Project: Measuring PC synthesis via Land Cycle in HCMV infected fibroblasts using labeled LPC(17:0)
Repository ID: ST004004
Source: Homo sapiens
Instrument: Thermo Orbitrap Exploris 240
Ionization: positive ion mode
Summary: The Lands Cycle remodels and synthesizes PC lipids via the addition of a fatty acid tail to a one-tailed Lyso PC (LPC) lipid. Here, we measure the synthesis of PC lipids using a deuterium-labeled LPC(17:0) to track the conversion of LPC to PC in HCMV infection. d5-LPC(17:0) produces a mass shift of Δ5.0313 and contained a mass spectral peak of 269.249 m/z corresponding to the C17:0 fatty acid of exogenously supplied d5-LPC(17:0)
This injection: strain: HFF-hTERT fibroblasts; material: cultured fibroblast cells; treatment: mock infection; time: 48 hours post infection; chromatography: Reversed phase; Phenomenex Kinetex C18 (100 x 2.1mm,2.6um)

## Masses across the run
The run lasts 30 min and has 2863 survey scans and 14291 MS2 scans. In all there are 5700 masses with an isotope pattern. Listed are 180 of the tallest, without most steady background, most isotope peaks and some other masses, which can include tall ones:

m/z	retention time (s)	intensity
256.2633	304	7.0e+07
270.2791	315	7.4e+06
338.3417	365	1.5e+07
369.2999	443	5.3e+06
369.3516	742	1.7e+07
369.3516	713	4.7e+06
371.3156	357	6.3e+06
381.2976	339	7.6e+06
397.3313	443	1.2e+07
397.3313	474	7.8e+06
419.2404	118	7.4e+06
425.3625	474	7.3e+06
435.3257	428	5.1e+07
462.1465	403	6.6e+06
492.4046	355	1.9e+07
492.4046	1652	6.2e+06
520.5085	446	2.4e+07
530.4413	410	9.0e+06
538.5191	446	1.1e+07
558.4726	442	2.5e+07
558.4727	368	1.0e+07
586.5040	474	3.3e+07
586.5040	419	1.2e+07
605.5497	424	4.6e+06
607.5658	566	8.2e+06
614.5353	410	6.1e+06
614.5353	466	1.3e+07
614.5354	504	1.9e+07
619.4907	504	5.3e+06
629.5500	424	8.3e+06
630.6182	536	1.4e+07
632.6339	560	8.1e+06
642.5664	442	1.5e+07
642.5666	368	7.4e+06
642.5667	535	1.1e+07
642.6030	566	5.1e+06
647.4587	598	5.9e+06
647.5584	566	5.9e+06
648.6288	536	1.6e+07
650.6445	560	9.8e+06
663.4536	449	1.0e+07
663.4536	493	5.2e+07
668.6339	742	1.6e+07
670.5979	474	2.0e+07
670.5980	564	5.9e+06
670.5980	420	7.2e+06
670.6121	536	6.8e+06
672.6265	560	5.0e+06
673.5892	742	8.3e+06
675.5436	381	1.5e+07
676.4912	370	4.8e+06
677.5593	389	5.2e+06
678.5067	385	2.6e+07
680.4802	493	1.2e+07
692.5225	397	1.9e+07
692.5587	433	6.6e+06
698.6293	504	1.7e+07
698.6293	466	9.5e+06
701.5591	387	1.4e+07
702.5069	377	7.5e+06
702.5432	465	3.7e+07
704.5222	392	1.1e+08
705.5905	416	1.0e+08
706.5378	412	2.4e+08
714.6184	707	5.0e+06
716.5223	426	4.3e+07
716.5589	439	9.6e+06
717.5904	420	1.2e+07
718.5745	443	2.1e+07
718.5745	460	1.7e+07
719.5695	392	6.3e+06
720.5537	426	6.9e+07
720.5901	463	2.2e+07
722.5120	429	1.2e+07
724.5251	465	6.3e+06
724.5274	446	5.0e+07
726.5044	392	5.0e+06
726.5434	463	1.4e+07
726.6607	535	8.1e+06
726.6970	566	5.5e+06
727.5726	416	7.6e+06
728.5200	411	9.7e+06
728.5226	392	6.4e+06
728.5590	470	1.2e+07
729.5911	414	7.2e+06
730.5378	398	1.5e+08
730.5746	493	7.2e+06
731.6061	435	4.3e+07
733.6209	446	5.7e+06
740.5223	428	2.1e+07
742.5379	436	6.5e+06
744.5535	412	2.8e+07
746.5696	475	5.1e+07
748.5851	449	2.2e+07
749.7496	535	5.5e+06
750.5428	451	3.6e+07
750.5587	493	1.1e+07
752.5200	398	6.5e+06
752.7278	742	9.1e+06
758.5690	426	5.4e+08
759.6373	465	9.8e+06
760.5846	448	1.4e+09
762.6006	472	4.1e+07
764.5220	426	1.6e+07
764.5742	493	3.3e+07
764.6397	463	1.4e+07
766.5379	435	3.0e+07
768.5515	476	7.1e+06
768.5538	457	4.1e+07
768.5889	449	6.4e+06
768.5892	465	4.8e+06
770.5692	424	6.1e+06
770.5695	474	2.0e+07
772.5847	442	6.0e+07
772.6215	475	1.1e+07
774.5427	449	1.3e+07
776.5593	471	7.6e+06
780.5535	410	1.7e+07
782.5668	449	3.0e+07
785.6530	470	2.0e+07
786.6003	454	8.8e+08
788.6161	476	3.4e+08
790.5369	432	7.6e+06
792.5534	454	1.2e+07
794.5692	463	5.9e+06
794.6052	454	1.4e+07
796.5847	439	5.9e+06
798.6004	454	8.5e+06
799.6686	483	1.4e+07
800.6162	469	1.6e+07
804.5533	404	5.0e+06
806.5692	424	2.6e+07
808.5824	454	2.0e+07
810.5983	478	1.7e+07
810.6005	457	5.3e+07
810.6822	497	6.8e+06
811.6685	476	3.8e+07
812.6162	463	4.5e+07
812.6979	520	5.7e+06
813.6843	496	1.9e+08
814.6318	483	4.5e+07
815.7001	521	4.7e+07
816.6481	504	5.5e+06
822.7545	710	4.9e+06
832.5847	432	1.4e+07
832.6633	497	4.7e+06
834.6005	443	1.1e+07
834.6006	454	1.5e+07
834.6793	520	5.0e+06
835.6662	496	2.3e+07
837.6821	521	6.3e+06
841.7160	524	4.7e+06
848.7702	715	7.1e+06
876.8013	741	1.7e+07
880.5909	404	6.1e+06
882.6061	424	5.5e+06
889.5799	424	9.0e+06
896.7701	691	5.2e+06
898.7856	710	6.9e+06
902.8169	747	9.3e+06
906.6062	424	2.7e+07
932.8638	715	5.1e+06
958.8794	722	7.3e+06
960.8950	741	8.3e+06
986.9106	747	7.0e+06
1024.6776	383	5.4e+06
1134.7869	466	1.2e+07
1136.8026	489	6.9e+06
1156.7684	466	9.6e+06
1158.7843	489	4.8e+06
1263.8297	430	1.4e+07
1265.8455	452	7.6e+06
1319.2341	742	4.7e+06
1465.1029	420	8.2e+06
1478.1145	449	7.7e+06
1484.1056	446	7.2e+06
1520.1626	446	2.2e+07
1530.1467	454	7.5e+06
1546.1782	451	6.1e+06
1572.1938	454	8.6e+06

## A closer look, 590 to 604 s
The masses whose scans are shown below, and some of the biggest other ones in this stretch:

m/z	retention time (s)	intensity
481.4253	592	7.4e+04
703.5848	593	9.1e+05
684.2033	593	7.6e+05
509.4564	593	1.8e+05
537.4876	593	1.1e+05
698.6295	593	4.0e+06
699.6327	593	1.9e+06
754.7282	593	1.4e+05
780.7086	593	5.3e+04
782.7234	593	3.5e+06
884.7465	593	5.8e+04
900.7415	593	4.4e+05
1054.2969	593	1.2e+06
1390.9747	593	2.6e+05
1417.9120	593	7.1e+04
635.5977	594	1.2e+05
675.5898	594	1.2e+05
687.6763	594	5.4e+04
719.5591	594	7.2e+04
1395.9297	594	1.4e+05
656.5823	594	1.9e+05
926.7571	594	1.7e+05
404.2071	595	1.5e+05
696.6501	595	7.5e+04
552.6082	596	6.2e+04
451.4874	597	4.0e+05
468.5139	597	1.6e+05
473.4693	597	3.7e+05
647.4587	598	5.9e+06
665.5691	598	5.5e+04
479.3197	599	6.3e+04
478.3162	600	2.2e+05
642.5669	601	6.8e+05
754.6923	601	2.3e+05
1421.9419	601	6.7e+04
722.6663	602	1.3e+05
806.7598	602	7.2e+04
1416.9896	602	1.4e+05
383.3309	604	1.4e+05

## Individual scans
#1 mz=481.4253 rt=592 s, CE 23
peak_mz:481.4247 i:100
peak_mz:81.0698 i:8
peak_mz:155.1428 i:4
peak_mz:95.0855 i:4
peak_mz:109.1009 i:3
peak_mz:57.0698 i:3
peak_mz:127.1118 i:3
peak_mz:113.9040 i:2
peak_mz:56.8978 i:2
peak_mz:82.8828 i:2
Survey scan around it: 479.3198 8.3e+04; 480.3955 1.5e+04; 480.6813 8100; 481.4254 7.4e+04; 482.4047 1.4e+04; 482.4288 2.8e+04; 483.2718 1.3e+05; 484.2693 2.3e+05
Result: Ion formula C30H57O4+; adduct and structure open. Class: Glycerolipids. This scan alone may not settle the call.
Peak formulas, by exact mass: 57.0698 C4H9+; 81.0698 C6H9+; 95.0855 C7H11+; 109.1009 C8H13+; 127.1118 C8H15O+; 155.1428 C10H19O+; 481.4247 C30H57O4+ precursor

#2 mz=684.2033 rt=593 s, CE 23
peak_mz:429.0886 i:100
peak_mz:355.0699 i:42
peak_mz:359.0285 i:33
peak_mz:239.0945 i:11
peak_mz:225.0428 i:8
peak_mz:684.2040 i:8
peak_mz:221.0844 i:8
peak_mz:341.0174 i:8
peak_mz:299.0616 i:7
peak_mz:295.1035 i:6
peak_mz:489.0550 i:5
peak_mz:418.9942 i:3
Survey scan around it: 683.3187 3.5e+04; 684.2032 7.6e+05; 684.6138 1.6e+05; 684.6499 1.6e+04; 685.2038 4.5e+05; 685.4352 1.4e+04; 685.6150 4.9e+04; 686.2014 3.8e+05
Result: Likely siloxane background ion.

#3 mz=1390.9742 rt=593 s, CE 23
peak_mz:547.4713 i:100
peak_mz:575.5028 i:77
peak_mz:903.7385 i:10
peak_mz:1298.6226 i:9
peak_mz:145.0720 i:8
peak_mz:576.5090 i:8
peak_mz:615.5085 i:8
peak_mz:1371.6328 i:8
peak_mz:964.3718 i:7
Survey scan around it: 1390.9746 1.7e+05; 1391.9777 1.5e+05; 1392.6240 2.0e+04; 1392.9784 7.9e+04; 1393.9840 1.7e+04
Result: Tentative composition C75H142NO17P2+. Some main peaks are unassigned, so the spectrum may be mixed.

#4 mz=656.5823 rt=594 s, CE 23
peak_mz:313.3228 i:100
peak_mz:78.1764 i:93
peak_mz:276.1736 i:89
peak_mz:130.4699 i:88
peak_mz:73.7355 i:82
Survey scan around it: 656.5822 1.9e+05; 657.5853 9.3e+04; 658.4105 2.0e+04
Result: Tentative composition C39H78NO6+. This scan alone may not settle the call. Some main peaks are unassigned, so the spectrum may be mixed.

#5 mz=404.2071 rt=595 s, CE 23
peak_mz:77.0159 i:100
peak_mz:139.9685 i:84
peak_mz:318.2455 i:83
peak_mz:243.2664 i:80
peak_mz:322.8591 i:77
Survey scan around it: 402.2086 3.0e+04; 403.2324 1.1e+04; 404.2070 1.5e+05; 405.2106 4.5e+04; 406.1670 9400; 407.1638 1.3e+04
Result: Tentative composition C22H30NO6+. This scan alone may not settle the call. Some main peaks are unassigned, so the spectrum may be mixed.

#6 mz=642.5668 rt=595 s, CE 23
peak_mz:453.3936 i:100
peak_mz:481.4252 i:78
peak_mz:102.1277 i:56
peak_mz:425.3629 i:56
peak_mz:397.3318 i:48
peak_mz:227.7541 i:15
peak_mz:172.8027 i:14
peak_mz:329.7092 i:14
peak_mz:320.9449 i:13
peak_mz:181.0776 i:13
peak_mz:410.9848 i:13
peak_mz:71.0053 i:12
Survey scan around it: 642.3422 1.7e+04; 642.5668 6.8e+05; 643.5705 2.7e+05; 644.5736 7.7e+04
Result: Ion formula C38H76NO6+; adduct and structure open. Class: Glycerolipids.
Peak formulas, by exact mass: 397.3318 C24H45O4+; 425.3629 C26H49O4+; 453.3936 C28H53O4+; 481.4252 C30H57O4+

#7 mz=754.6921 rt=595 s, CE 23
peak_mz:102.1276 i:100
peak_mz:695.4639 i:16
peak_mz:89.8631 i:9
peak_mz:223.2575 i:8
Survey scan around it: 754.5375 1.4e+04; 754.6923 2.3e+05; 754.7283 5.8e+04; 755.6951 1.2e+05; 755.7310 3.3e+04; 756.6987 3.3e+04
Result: Ion formula C46H92NO6+; adduct and structure open.

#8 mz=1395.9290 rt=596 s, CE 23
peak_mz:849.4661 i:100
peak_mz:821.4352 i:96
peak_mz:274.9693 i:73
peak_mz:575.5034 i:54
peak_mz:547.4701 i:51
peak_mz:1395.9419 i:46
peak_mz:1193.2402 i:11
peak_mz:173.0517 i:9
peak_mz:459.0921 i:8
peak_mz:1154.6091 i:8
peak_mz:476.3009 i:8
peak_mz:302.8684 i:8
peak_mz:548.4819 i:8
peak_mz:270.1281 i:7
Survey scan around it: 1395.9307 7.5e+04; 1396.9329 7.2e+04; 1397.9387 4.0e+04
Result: Elutes with scan 3, and together they fit one molecule, C75H138O17P2, as [M+NH4]+ there and [M+Na]+ here. The ion is then C75H138NaO17P2+.

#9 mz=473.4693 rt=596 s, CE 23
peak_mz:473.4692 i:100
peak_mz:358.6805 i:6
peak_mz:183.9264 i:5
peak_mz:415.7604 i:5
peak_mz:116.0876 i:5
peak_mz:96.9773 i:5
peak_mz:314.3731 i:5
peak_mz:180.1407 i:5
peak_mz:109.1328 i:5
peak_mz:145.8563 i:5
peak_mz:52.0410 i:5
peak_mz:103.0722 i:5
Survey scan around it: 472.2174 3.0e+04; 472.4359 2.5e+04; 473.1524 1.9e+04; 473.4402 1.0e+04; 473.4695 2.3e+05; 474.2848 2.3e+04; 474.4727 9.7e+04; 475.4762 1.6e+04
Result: Ion formula C31H62NaO+; adduct and structure open. This ion alone may not settle the call.

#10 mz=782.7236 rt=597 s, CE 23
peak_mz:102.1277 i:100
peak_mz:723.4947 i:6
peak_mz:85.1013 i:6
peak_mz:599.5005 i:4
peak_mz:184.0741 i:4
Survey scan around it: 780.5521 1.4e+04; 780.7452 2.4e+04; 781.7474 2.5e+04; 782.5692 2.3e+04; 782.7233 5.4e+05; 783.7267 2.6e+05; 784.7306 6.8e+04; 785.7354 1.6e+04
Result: Tentative composition C48H96NO6+. This scan alone may not settle the call.
Peak formulas, by exact mass: 85.1013 C6H13+

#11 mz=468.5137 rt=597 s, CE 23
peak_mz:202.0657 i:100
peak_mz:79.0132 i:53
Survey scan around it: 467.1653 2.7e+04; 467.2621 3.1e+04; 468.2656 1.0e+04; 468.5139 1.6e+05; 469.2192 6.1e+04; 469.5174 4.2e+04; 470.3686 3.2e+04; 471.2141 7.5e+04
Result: Comes out with scan 9, and together they fit one molecule, C31H62O, as [M+Na]+ there and [M+NH4]+ here. The ion is then C31H66NO+.

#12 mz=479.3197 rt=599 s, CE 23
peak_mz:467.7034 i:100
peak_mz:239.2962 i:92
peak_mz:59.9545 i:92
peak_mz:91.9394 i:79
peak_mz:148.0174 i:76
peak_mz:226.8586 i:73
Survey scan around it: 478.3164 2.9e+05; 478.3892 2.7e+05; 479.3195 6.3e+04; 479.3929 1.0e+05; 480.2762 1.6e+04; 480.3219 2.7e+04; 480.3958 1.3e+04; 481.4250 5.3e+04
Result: Tentative composition C27H44NO6+. The selected precursor is its M+1 isotope peak. The spectrum may be mixed.

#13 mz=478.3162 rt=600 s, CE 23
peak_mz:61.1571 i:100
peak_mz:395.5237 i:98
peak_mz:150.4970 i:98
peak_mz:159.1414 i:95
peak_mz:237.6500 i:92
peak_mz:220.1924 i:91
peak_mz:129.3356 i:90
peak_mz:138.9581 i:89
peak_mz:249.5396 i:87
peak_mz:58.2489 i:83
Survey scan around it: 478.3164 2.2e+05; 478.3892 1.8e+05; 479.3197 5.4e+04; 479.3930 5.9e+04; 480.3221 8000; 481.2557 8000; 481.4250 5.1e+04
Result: Tentative composition C27H44NO6+. This scan alone may not settle the call. Some main peaks are unassigned, so the spectrum may be mixed.

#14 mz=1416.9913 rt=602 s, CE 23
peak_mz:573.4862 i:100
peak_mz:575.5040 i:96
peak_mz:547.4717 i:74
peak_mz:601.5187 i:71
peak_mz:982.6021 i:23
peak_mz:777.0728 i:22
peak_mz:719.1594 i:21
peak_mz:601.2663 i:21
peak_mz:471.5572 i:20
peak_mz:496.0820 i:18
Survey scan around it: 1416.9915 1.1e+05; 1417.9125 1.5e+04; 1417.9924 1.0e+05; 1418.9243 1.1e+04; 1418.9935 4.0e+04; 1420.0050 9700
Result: Tentative composition C77H144NO17P2+. Some main peaks are unassigned, so the spectrum may be mixed.

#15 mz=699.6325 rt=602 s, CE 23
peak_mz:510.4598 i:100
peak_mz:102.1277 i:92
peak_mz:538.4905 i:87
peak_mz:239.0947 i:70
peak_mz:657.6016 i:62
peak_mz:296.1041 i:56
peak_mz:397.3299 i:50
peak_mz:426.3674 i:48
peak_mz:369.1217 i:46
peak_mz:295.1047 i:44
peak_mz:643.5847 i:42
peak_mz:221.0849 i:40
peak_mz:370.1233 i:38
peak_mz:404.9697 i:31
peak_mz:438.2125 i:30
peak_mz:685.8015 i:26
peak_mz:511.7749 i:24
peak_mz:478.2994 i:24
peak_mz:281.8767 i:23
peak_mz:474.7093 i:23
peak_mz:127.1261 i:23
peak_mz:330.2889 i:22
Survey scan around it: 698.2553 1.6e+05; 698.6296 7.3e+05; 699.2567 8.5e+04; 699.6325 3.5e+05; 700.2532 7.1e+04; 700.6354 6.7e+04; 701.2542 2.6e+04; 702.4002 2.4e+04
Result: Ion formula C42H84NO6+; adduct and structure open. The selected precursor is its M+1 isotope peak.

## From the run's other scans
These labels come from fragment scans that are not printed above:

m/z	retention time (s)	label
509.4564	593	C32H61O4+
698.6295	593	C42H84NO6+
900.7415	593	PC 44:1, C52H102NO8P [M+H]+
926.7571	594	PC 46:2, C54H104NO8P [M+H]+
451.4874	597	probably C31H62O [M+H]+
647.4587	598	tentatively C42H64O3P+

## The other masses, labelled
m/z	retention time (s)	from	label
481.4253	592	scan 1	probably C30H57O4+
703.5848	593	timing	probably [M+Na]+ of the molecule that gives 698.6295 (C42H80O6)
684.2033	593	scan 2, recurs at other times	probably a siloxane background ion (perhaps background, or a peak's tail)
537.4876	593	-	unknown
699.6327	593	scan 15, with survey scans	probably an isotope peak of 698.6295
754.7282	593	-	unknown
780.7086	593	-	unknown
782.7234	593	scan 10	tentatively C48H96NO6+
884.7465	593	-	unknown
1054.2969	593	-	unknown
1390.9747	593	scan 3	tentatively C75H142NO17P2+ (the spectrum may be mixed), which with 1395.9297 and 1417.9120 fits [M+NH4]+ of C75H138O17P2
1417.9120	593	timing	probably [M+2Na-H]+ of the molecule that gives 1390.9747 (tentatively C75H138O17P2)
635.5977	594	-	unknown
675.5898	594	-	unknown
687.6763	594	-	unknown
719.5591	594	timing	probably [M+K]+ of the molecule that gives 698.6295 (C42H80O6)
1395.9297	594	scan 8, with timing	probably [M+Na]+ of the molecule that gives 1390.9747 (tentatively C75H138O17P2)
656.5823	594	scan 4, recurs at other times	tentatively C39H78NO6+ (the spectrum may be mixed) (perhaps background, or a peak's tail)
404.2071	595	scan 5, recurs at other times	tentatively C22H30NO6+ (the spectrum may be mixed) (perhaps background, or a peak's tail)
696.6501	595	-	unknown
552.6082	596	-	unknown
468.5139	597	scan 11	tentatively C31H66NO+
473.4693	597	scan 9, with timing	probably [M+Na]+ of the molecule that gives 451.4874 (C31H62O)
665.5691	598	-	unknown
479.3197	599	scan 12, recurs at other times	perhaps an isotope peak of C27H44NO6+ (perhaps background, or a peak's tail)
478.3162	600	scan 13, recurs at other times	tentatively C27H44NO6+ (the spectrum may be mixed) (perhaps background, or a peak's tail)
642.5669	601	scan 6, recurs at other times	C38H76NO6+ (perhaps background, or a peak's tail)
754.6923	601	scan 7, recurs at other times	C46H92NO6+ (perhaps background, or a peak's tail)
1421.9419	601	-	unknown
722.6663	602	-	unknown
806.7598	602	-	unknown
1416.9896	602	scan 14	tentatively C77H144NO17P2+ (the spectrum may be mixed)
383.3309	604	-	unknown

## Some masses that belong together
- At 593 s, 3 masses probably come from one molecule, C75H138O17P2: 1390.9747 [M+NH4]+, 1395.9297 [M+Na]+ and 1417.9120 [M+2Na-H]+.
- At 593 s, 3 masses probably come from one molecule, C42H80O6: 698.6295 [M+NH4]+, 703.5848 [M+Na]+ and 719.5591 [M+K]+.
- At 597 s, 2 masses probably come from one molecule, C31H62O: 451.4874 [M+H]+ and 473.4693 [M+Na]+.